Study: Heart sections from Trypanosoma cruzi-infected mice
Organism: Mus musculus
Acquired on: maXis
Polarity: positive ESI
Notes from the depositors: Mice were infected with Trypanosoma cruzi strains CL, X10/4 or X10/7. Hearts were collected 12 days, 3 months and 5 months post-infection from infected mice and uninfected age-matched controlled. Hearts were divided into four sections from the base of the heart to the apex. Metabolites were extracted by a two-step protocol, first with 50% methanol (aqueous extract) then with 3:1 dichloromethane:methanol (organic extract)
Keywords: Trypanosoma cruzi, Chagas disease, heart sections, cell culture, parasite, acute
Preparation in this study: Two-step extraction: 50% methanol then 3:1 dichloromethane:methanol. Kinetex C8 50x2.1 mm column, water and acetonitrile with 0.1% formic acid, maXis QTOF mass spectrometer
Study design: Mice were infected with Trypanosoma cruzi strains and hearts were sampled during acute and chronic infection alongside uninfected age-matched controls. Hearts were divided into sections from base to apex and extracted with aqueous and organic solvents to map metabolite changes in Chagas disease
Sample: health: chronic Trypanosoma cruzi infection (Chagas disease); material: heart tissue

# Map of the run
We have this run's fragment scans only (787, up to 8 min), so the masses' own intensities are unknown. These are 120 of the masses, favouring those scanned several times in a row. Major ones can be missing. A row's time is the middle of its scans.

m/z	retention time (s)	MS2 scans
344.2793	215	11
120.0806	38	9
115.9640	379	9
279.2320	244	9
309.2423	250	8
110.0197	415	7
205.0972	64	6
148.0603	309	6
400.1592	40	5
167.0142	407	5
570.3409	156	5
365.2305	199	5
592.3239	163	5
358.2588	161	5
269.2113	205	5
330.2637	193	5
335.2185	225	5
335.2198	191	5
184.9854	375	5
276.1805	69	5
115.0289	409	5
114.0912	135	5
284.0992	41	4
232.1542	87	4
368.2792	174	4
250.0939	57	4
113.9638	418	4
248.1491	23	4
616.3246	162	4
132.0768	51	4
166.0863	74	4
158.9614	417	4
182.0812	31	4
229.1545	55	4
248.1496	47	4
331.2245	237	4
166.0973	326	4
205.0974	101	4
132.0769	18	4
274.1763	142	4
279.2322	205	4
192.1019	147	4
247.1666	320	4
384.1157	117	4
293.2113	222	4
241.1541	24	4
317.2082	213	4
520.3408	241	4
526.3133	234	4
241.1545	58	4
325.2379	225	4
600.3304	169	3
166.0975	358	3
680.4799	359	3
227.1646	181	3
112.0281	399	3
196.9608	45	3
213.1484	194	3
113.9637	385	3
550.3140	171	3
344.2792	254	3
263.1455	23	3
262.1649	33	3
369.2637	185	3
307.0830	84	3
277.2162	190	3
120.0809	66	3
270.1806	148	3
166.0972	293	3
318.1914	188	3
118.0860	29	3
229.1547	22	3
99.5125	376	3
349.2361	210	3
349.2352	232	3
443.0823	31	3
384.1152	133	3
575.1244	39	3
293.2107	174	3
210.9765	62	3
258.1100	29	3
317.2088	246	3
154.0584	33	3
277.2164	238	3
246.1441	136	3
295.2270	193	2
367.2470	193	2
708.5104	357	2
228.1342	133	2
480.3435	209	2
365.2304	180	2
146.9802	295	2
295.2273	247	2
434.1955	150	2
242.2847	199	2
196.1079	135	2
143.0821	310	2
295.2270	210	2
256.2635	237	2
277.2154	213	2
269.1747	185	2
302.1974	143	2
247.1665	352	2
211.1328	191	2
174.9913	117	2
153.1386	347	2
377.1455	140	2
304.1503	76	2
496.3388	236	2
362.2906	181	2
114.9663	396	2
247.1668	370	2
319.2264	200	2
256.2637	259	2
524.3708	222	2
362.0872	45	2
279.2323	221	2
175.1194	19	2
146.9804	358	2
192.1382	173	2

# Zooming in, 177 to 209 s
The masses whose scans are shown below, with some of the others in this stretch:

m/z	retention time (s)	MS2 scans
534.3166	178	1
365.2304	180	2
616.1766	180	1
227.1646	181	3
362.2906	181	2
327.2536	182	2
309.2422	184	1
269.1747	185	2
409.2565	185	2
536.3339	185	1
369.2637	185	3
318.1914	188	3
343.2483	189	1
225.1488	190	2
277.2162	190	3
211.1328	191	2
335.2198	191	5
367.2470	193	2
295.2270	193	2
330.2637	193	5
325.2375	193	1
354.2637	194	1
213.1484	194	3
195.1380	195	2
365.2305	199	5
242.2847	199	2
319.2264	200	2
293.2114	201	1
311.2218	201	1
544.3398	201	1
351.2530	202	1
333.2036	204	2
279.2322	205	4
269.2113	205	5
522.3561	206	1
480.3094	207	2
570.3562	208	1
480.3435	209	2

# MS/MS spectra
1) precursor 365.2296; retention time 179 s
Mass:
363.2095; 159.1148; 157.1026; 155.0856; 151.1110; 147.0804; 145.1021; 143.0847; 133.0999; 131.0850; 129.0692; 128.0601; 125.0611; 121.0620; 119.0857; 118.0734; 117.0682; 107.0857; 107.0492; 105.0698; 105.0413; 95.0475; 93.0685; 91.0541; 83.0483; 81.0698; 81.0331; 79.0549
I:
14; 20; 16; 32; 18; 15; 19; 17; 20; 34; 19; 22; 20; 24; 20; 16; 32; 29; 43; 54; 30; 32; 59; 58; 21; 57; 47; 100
Ion formula C21H33O5+; adduct and structure open. This scan alone may not settle the call. (p = 0.95).
Fragment ions: 155.0856 = C12H11+ | 151.1110 = C10H15O+ | 147.0804 = C10H11O+ | 145.1021 = C11H13+ | 143.0847 = C11H11+ | 131.0850 = C10H11+ | 129.0692 = C10H9+ | 119.0857 = C9H11+ | 107.0857 = C8H11+ | 107.0492 = C7H7O+ | 105.0698 = C8H9+ | 91.0541 = C7H7+ | 83.0483 = C5H7O+ | 81.0698 = C6H9+ | 81.0331 = C5H5O+ | 79.0549 = C6H7+

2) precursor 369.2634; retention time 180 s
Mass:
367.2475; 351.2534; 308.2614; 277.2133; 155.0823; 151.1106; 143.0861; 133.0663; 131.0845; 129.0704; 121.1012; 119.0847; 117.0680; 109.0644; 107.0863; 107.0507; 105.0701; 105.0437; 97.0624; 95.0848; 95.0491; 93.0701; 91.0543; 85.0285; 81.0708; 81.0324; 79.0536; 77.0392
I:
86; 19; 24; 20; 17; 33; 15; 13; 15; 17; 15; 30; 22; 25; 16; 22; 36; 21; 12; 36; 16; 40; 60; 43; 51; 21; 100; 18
Ion C21H37O5+, likely [M+H]+ of C21H36O5; structure open. (p = 0.85).
Fragment ions: 351.2534 = C21H35O4+ | 143.0861 = C11H11+ | 129.0704 = C10H9+ | 121.1012 = C9H13+ | 119.0847 = C9H11+ | 109.0644 = C7H9O+ | 107.0863 = C8H11+ | 105.0701 = C8H9+ | 95.0848 = C7H11+ | 95.0491 = C6H7O+ | 93.0701 = C7H9+ | 91.0543 = C7H7+ | 85.0285 = C4H5O2+ | 81.0708 = C6H9+ | 79.0536 = C6H7+ | 77.0392 = C6H5+

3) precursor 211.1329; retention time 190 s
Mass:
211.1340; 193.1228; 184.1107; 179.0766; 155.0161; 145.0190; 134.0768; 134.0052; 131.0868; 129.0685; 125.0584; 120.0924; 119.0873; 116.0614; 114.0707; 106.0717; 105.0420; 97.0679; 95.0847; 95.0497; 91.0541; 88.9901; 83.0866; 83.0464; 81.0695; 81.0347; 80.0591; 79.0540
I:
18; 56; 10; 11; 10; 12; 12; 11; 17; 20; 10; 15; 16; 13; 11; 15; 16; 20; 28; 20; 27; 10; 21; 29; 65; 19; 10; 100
Ion formula C12H19O3+; adduct and structure open. (p = 1.00).
Fragment ions: 211.1340 = C12H19O3+ (precursor) | 193.1228 = C12H17O2+ | 120.0924 = C9H12+• | 116.0614 = C9H8+• | 95.0847 = C7H11+ | 95.0497 = C6H7O+ | 91.0541 = C7H7+ | 81.0695 = C6H9+ | 79.0540 = C6H7+

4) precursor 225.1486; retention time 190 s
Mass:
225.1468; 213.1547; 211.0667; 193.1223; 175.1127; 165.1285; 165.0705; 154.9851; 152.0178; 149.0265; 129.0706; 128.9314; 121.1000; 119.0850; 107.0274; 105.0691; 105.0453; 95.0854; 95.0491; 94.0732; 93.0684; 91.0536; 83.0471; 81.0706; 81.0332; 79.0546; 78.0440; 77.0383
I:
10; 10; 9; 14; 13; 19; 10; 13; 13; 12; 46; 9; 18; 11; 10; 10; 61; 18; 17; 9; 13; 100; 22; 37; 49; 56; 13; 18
Ion formula C13H21O3+; adduct and structure open. (p = 0.91).
Fragment ions: 225.1468 = C13H21O3+ (precursor) | 193.1223 = C12H17O2+ | 175.1127 = C12H15O+ | 129.0706 = C10H9+ | 119.0850 = C9H11+ | 105.0691 = C8H9+ | 95.0854 = C7H11+ | 95.0491 = C6H7O+ | 91.0536 = C7H7+ | 81.0706 = C6H9+ | 81.0332 = C5H5O+ | 79.0546 = C6H7+ | 77.0383 = C6H5+

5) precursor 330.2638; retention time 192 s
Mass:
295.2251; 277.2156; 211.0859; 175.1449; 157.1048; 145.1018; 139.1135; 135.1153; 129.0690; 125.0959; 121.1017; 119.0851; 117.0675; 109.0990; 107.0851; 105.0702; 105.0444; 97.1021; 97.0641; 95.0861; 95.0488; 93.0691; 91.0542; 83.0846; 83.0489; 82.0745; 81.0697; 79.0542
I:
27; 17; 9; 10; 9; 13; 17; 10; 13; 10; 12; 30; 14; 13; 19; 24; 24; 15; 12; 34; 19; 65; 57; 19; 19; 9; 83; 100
Ion C18H36NO4+, likely [M+NH4]+ of C18H32O4; structure open. (p = 0.96).
Fragment ions: 295.2251 = C18H31O3+ | 277.2156 = C18H29O2+ | 145.1018 = C11H13+ | 129.0690 = C10H9+ | 125.0959 = C8H13O+ | 121.1017 = C9H13+ | 119.0851 = C9H11+ | 107.0851 = C8H11+ | 105.0702 = C8H9+ | 97.1021 = C7H13+ | 97.0641 = C6H9O+ | 95.0861 = C7H11+ | 95.0488 = C6H7O+ | 93.0691 = C7H9+ | 91.0542 = C7H7+ | 83.0846 = C6H11+ | 83.0489 = C5H7O+ | 81.0697 = C6H9+ | 79.0542 = C6H7+

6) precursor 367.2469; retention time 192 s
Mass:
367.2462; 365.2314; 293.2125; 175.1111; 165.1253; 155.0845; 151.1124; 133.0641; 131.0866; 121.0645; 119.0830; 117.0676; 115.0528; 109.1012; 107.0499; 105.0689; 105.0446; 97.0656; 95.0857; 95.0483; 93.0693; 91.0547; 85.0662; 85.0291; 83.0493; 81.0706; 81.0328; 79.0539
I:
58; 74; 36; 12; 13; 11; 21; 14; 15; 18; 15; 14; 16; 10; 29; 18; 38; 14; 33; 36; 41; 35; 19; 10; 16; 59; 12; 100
Ion formula C21H35O5+; adduct and structure open. (p = 0.99).
Fragment ions: 367.2462 = C21H35O5+ (precursor) | 293.2125 = C18H29O3+ | 175.1111 = C12H15O+ | 151.1124 = C10H15O+ | 133.0641 = C9H9O+ | 121.0645 = C8H9O+ | 109.1012 = C8H13+ | 107.0499 = C7H7O+ | 105.0689 = C8H9+ | 97.0656 = C6H9O+ | 95.0857 = C7H11+ | 95.0483 = C6H7O+ | 93.0693 = C7H9+ | 91.0547 = C7H7+ | 85.0291 = C4H5O2+ | 83.0493 = C5H7O+ | 81.0706 = C6H9+ | 81.0328 = C5H5O+ | 79.0539 = C6H7+

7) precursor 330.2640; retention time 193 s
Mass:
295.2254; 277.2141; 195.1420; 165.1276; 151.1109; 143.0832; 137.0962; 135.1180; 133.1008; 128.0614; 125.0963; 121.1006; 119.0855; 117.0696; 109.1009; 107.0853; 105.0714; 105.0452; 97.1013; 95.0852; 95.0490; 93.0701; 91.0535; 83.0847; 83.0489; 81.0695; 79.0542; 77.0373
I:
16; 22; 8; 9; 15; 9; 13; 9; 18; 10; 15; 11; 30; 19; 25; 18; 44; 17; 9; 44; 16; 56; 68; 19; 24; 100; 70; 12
Ion C18H36NO4+, likely [M+NH4]+ of C18H32O4; structure open. (p = 0.97).
Fragment ions: 295.2254 = C18H31O3+ | 165.1276 = C11H17O+ | 151.1109 = C10H15O+ | 137.0962 = C9H13O+ | 133.1008 = C10H13+ | 125.0963 = C8H13O+ | 121.1006 = C9H13+ | 119.0855 = C9H11+ | 117.0696 = C9H9+ | 109.1009 = C8H13+ | 107.0853 = C8H11+ | 97.1013 = C7H13+ | 95.0852 = C7H11+ | 95.0490 = C6H7O+ | 93.0701 = C7H9+ | 91.0535 = C7H7+ | 83.0847 = C6H11+ | 83.0489 = C5H7O+ | 81.0695 = C6H9+ | 79.0542 = C6H7+

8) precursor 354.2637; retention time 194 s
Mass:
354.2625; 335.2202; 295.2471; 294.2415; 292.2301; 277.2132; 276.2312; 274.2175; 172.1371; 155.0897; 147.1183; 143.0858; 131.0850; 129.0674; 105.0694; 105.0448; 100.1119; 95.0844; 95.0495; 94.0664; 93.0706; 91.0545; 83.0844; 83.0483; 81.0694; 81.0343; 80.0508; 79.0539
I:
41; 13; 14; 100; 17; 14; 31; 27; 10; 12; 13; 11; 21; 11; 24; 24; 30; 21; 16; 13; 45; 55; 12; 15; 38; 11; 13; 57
Ion formula C20H36NO4+; adduct and structure open. (p = 1.00).
Fragment ions: 354.2625 = C20H36NO4+ (precursor) | 294.2415 = C18H32NO2+ | 276.2312 = C18H30NO+ | 274.2175 = C18H28NO+ | 143.0858 = C11H11+ | 131.0850 = C10H11+ | 105.0694 = C8H9+ | 100.1119 = C6H14N+ | 95.0495 = C6H7O+ | 93.0706 = C7H9+ | 91.0545 = C7H7+ | 83.0483 = C5H7O+ | 81.0694 = C6H9+ | 81.0343 = C5H5O+ | 79.0539 = C6H7+

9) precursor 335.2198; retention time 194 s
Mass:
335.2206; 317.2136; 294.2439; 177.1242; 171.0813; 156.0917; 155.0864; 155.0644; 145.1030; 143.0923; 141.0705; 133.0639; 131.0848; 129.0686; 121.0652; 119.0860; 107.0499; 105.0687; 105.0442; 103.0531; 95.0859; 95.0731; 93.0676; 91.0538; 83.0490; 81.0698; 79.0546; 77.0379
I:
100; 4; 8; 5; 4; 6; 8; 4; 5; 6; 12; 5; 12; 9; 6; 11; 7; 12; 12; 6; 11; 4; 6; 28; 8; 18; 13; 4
Appears at about the same time as scan 5, and together they fit one molecule, C18H32O4, as [M+NH4]+ there and [M+Na]+ here. Without that clue: Ion formula C20H31O4+; adduct and structure open. (p = 1.00).
Fragment ions: 335.2206 = C20H31O4+ (precursor) | 171.0813 = C12H11O+ | 155.0864 = C12H11+ | 141.0705 = C11H9+ | 133.0639 = C9H9O+ | 131.0848 = C10H11+ | 121.0652 = C8H9O+ | 119.0860 = C9H11+ | 107.0499 = C7H7O+ | 95.0859 = C7H11+ | 91.0538 = C7H7+ | 83.0490 = C5H7O+ | 81.0698 = C6H9+ | 79.0546 = C6H7+ | 77.0379 = C6H5+

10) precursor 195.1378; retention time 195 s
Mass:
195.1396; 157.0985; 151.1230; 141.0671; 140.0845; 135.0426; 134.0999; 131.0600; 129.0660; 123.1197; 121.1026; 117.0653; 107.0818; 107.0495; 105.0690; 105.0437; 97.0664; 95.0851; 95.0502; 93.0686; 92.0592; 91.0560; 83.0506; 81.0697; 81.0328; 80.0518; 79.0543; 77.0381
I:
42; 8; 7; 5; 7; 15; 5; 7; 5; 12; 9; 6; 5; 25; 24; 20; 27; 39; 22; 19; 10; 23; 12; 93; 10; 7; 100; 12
Ion formula C12H19O2+; adduct and structure open. (p = 1.00).
Candidates for C12H18O2 [M+H]+, with the chance of each: Sedanolide, CCCCC1OC(=O)C2=CCCCC21 0.34 | 6-(1-hydroxycyclohexyl)cyclohex-2-en-1-one, O=C1C=CCCC1C1(O)CCCCC1 0.08 | 6-[(1S,2R)-2-hydroxycyclohexyl]cyclohex-2-en-1-one, O=C1C=CCCC1C1CCCCC1O 0.05 | something else 0.53
Fragment ions: 195.1396 = C12H19O2+ (precursor) | 107.0495 = C7H7O+ | 105.0690 = C8H9+ | 95.0851 = C7H11+ | 81.0697 = C6H9+ | 81.0328 = C5H5O+ | 79.0543 = C6H7+ | 77.0381 = C6H5+

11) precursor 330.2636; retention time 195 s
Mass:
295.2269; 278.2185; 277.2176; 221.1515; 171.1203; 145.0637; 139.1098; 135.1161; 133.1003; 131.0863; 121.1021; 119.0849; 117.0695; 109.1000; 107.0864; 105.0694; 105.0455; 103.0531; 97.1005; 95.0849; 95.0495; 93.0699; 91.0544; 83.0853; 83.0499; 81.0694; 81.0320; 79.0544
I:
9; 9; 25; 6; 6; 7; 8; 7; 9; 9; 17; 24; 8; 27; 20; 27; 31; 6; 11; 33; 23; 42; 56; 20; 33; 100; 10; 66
Ion C18H36NO4+, likely [M+NH4]+ of C18H32O4; structure open. (p = 0.97).
Fragment ions: 295.2269 = C18H31O3+ | 277.2176 = C18H29O2+ | 135.1161 = C10H15+ | 133.1003 = C10H13+ | 131.0863 = C10H11+ | 121.1021 = C9H13+ | 119.0849 = C9H11+ | 117.0695 = C9H9+ | 107.0864 = C8H11+ | 105.0694 = C8H9+ | 97.1005 = C7H13+ | 95.0849 = C7H11+ | 95.0495 = C6H7O+ | 93.0699 = C7H9+ | 91.0544 = C7H7+ | 83.0853 = C6H11+ | 83.0499 = C5H7O+ | 81.0694 = C6H9+ | 79.0544 = C6H7+

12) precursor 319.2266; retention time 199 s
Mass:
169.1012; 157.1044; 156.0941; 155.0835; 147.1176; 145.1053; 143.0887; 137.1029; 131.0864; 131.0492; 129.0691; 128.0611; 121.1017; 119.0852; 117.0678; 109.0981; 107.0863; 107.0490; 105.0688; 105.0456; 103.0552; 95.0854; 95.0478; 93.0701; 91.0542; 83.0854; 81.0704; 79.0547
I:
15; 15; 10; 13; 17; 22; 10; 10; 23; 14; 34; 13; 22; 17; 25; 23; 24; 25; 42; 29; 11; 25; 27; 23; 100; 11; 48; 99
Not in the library, but it fragments like androstanedione (CC12CCC3C(CCC4CC(=O)CCC43C)C1CCC2=O) offset by +30.0106 = +CH2O. (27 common, 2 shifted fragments) That gives C20H30O3 ([M+H]+). Treat the relationship as a lead only.
Fragment ions: 169.1012 = C13H13+ | 156.0941 = C12H12+• | 147.1176 = C11H15+ | 131.0864 = C10H11+ | 129.0691 = C10H9+ | 128.0611 = C10H8+• | 121.1017 = C9H13+ | 119.0852 = C9H11+ | 107.0863 = C8H11+ | 107.0490 = C7H7O+ | 103.0552 = C8H7+ | 95.0854 = C7H11+ | 93.0701 = C7H9+ | 91.0542 = C7H7+ | 81.0704 = C6H9+ | 79.0547 = C6H7+

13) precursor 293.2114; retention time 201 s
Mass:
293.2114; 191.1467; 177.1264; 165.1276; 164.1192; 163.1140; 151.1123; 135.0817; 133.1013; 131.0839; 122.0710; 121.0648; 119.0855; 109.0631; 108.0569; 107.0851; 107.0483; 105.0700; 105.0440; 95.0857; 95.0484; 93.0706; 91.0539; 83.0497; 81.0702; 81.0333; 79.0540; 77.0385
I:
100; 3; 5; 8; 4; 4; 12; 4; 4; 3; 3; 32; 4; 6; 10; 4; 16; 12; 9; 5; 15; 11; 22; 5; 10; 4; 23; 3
Ion formula C18H29O3+; adduct and structure open. (p = 1.00).
Fragment ions: 293.2114 = C18H29O3+ (precursor) | 177.1264 = C12H17O+ | 165.1276 = C11H17O+ | 164.1192 = C11H16O+• | 151.1123 = C10H15O+ | 133.1013 = C10H13+ | 121.0648 = C8H9O+ | 119.0855 = C9H11+ | 108.0569 = C7H8O+• | 107.0851 = C8H11+ | 107.0483 = C7H7O+ | 105.0700 = C8H9+ | 95.0857 = C7H11+ | 95.0484 = C6H7O+ | 93.0706 = C7H9+ | 91.0539 = C7H7+ | 83.0497 = C5H7O+ | 81.0702 = C6H9+ | 81.0333 = C5H5O+ | 79.0540 = C6H7+ | 77.0385 = C6H5+

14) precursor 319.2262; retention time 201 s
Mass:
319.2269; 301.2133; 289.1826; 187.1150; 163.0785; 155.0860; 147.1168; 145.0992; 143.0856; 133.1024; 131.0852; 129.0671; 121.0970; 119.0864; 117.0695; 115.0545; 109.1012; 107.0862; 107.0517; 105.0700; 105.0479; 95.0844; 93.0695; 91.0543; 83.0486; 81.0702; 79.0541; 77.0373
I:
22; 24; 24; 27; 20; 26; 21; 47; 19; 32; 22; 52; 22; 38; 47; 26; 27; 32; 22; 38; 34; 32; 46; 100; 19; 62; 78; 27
Ion formula C20H31O3+; adduct and structure open. (p = 1.00).
Fragment ions: 319.2269 = C20H31O3+ (precursor) | 155.0860 = C12H11+ | 147.1168 = C11H15+ | 143.0856 = C11H11+ | 131.0852 = C10H11+ | 119.0864 = C9H11+ | 117.0695 = C9H9+ | 115.0545 = C9H7+ | 109.1012 = C8H13+ | 107.0862 = C8H11+ | 105.0700 = C8H9+ | 93.0695 = C7H9+ | 91.0543 = C7H7+ | 83.0486 = C5H7O+ | 81.0702 = C6H9+ | 79.0541 = C6H7+

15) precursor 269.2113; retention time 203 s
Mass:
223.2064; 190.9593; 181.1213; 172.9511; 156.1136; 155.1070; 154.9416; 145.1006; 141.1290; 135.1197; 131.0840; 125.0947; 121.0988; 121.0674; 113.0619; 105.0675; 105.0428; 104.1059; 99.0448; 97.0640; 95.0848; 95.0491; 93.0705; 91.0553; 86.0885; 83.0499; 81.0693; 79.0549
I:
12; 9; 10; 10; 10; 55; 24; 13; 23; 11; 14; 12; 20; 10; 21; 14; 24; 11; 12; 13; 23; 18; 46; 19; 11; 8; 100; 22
Ion formula C16H29O3+; adduct and structure open. (p = 0.99).
Fragment ions: 223.2064 = C15H27O+ | 181.1213 = C11H17O2+ | 155.1070 = C9H15O2+ | 145.1006 = C11H13+ | 99.0448 = C5H7O2+ | 97.0640 = C6H9O+ | 95.0848 = C7H11+ | 95.0491 = C6H7O+ | 93.0705 = C7H9+ | 83.0499 = C5H7O+ | 81.0693 = C6H9+ | 79.0549 = C6H7+

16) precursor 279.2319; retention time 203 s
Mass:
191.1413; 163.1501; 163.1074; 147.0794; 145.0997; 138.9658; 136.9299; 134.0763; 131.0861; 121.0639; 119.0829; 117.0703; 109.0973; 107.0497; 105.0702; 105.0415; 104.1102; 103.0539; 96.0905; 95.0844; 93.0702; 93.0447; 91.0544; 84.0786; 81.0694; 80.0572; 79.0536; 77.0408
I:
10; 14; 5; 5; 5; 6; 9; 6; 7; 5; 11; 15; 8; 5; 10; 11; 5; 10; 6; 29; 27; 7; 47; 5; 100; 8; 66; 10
Ion formula C18H31O2+; adduct and structure open. (p = 1.00).
Fragment ions: 131.0861 = C10H11+ | 121.0639 = C8H9O+ | 117.0703 = C9H9+ | 107.0497 = C7H7O+ | 105.0702 = C8H9+ | 103.0539 = C8H7+ | 93.0702 = C7H9+ | 91.0544 = C7H7+ | 81.0694 = C6H9+ | 79.0536 = C6H7+

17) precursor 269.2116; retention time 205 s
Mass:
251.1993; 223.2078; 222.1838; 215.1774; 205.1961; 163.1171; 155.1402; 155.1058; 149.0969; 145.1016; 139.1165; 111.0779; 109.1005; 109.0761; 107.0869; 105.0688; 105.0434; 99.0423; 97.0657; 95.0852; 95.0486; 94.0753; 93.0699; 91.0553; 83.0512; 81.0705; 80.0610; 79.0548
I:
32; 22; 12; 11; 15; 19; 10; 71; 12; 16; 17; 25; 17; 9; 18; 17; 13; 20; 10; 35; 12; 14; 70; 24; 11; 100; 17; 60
Ion formula C16H29O3+; adduct and structure open. (p = 0.99).
Fragment ions: 251.1993 = C16H27O2+ | 205.1961 = C15H25+ | 155.1058 = C9H15O2+ | 145.1016 = C11H13+ | 109.1005 = C8H13+ | 97.0657 = C6H9O+ | 95.0852 = C7H11+ | 95.0486 = C6H7O+ | 93.0699 = C7H9+ | 81.0705 = C6H9+ | 79.0548 = C6H7+

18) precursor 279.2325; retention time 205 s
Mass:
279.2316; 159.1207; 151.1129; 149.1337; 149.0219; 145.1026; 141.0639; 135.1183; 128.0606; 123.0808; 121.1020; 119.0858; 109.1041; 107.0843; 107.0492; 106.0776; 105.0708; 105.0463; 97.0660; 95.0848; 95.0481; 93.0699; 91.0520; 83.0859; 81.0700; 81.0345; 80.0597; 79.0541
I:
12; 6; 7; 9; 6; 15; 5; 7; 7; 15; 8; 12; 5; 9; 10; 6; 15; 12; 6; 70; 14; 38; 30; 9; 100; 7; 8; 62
Ion formula C18H31O2+; adduct and structure open. (p = 1.00).
Fragment ions: 279.2316 = C18H31O2+ (precursor) | 123.0808 = C8H11O+ | 121.1020 = C9H13+ | 119.0858 = C9H11+ | 107.0492 = C7H7O+ | 105.0708 = C8H9+ | 95.0848 = C7H11+ | 93.0699 = C7H9+ | 83.0859 = C6H11+ | 81.0700 = C6H9+ | 81.0345 = C5H5O+ | 79.0541 = C6H7+

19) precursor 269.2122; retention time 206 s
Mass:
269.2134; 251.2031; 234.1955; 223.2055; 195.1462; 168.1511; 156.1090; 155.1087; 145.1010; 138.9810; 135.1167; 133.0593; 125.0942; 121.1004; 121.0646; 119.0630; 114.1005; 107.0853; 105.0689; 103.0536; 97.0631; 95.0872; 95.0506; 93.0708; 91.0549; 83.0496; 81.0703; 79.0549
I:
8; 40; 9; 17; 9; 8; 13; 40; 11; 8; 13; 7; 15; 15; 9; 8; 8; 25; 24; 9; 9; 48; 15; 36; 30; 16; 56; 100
Ion formula C16H29O3+; adduct and structure open. (p = 0.99).
Fragment ions: 269.2134 = C16H29O3+ (precursor) | 223.2055 = C15H27O+ | 145.1010 = C11H13+ | 135.1167 = C10H15+ | 121.1004 = C9H13+ | 121.0646 = C8H9O+ | 107.0853 = C8H11+ | 105.0689 = C8H9+ | 103.0536 = C8H7+ | 93.0708 = C7H9+ | 91.0549 = C7H7+ | 83.0496 = C5H7O+ | 81.0703 = C6H9+ | 79.0549 = C6H7+

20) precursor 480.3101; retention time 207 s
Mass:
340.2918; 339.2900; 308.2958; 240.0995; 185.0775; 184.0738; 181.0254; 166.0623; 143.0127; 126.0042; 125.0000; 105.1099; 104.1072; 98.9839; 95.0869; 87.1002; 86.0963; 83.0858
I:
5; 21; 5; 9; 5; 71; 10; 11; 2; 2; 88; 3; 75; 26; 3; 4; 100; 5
Ion formula C23H47NO7P+; adduct and structure open. (p = 1.00).
Fragment ions: 339.2900 = C21H39O3+ | 308.2958 = C20H38NO+ | 240.0995 = C8H19NO5P+ | 184.0738 = C5H15NO4P+ | 181.0254 = C5H10O5P+ | 166.0623 = C5H13NO3P+ | 125.0000 = C2H6O4P+ | 104.1072 = C5H14NO+ | 98.9839 = H4O4P+ | 86.0963 = C5H12N+ | 83.0858 = C6H11+

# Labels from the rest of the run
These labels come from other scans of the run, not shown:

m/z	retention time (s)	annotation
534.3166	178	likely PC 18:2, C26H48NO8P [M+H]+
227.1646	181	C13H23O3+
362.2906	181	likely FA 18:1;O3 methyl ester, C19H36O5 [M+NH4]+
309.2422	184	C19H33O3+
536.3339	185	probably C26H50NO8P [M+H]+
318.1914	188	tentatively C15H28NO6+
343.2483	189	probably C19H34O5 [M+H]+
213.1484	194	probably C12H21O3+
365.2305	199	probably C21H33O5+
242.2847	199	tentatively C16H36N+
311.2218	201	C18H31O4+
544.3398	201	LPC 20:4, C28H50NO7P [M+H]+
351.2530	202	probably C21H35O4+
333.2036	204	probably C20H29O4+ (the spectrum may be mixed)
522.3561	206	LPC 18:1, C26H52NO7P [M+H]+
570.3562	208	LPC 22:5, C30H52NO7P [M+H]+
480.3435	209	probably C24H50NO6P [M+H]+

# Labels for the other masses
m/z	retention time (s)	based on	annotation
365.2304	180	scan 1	probably C21H33O5+
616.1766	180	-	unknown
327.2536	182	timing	probably [M+H-H2O]+ of the molecule that gives 362.2906 (likely FA 18:1;O3 methyl ester)
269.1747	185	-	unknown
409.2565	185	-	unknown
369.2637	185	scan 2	probably C21H36O5 [M+H]+
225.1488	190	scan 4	C13H21O3+
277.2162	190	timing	probably [M+H-2H2O]+ of the molecule that gives 330.2637 (C18H32O4)
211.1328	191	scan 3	C12H19O3+
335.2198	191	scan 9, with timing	C20H31O4+, though it may just be [M+Na]+ of the molecule that gives 330.2637 (C18H32O4)
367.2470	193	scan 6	C21H35O5+
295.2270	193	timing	probably [M+H-H2O]+ of the molecule that gives 330.2637 (C18H32O4)
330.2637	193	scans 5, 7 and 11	probably C18H32O4 [M+NH4]+
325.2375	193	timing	probably [M+H-H2O]+ of the molecule that gives 343.2483 (C19H34O5)
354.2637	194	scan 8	C20H36NO4+
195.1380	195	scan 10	C12H19O2+
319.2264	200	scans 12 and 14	probably C20H30O3 [M+H]+
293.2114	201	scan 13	C18H29O3+
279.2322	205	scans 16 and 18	C18H31O2+
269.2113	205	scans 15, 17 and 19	C16H29O3+
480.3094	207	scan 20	C23H47NO7P+

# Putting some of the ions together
- At 181 s, 2 masses probably come from one molecule, likely FA 18:1;O3 methyl ester (C19H36O5): 362.2906 [M+NH4]+ and 327.2536 [M+H-H2O]+.
- At 189 s, 2 masses probably come from one molecule, C19H34O5: 343.2483 [M+H]+ and 325.2375 [M+H-H2O]+.
- At 193 s, 3 masses probably come from one molecule, C18H32O4: 330.2637 [M+NH4]+, 295.2270 [M+H-H2O]+ and 277.2162 [M+H-2H2O]+.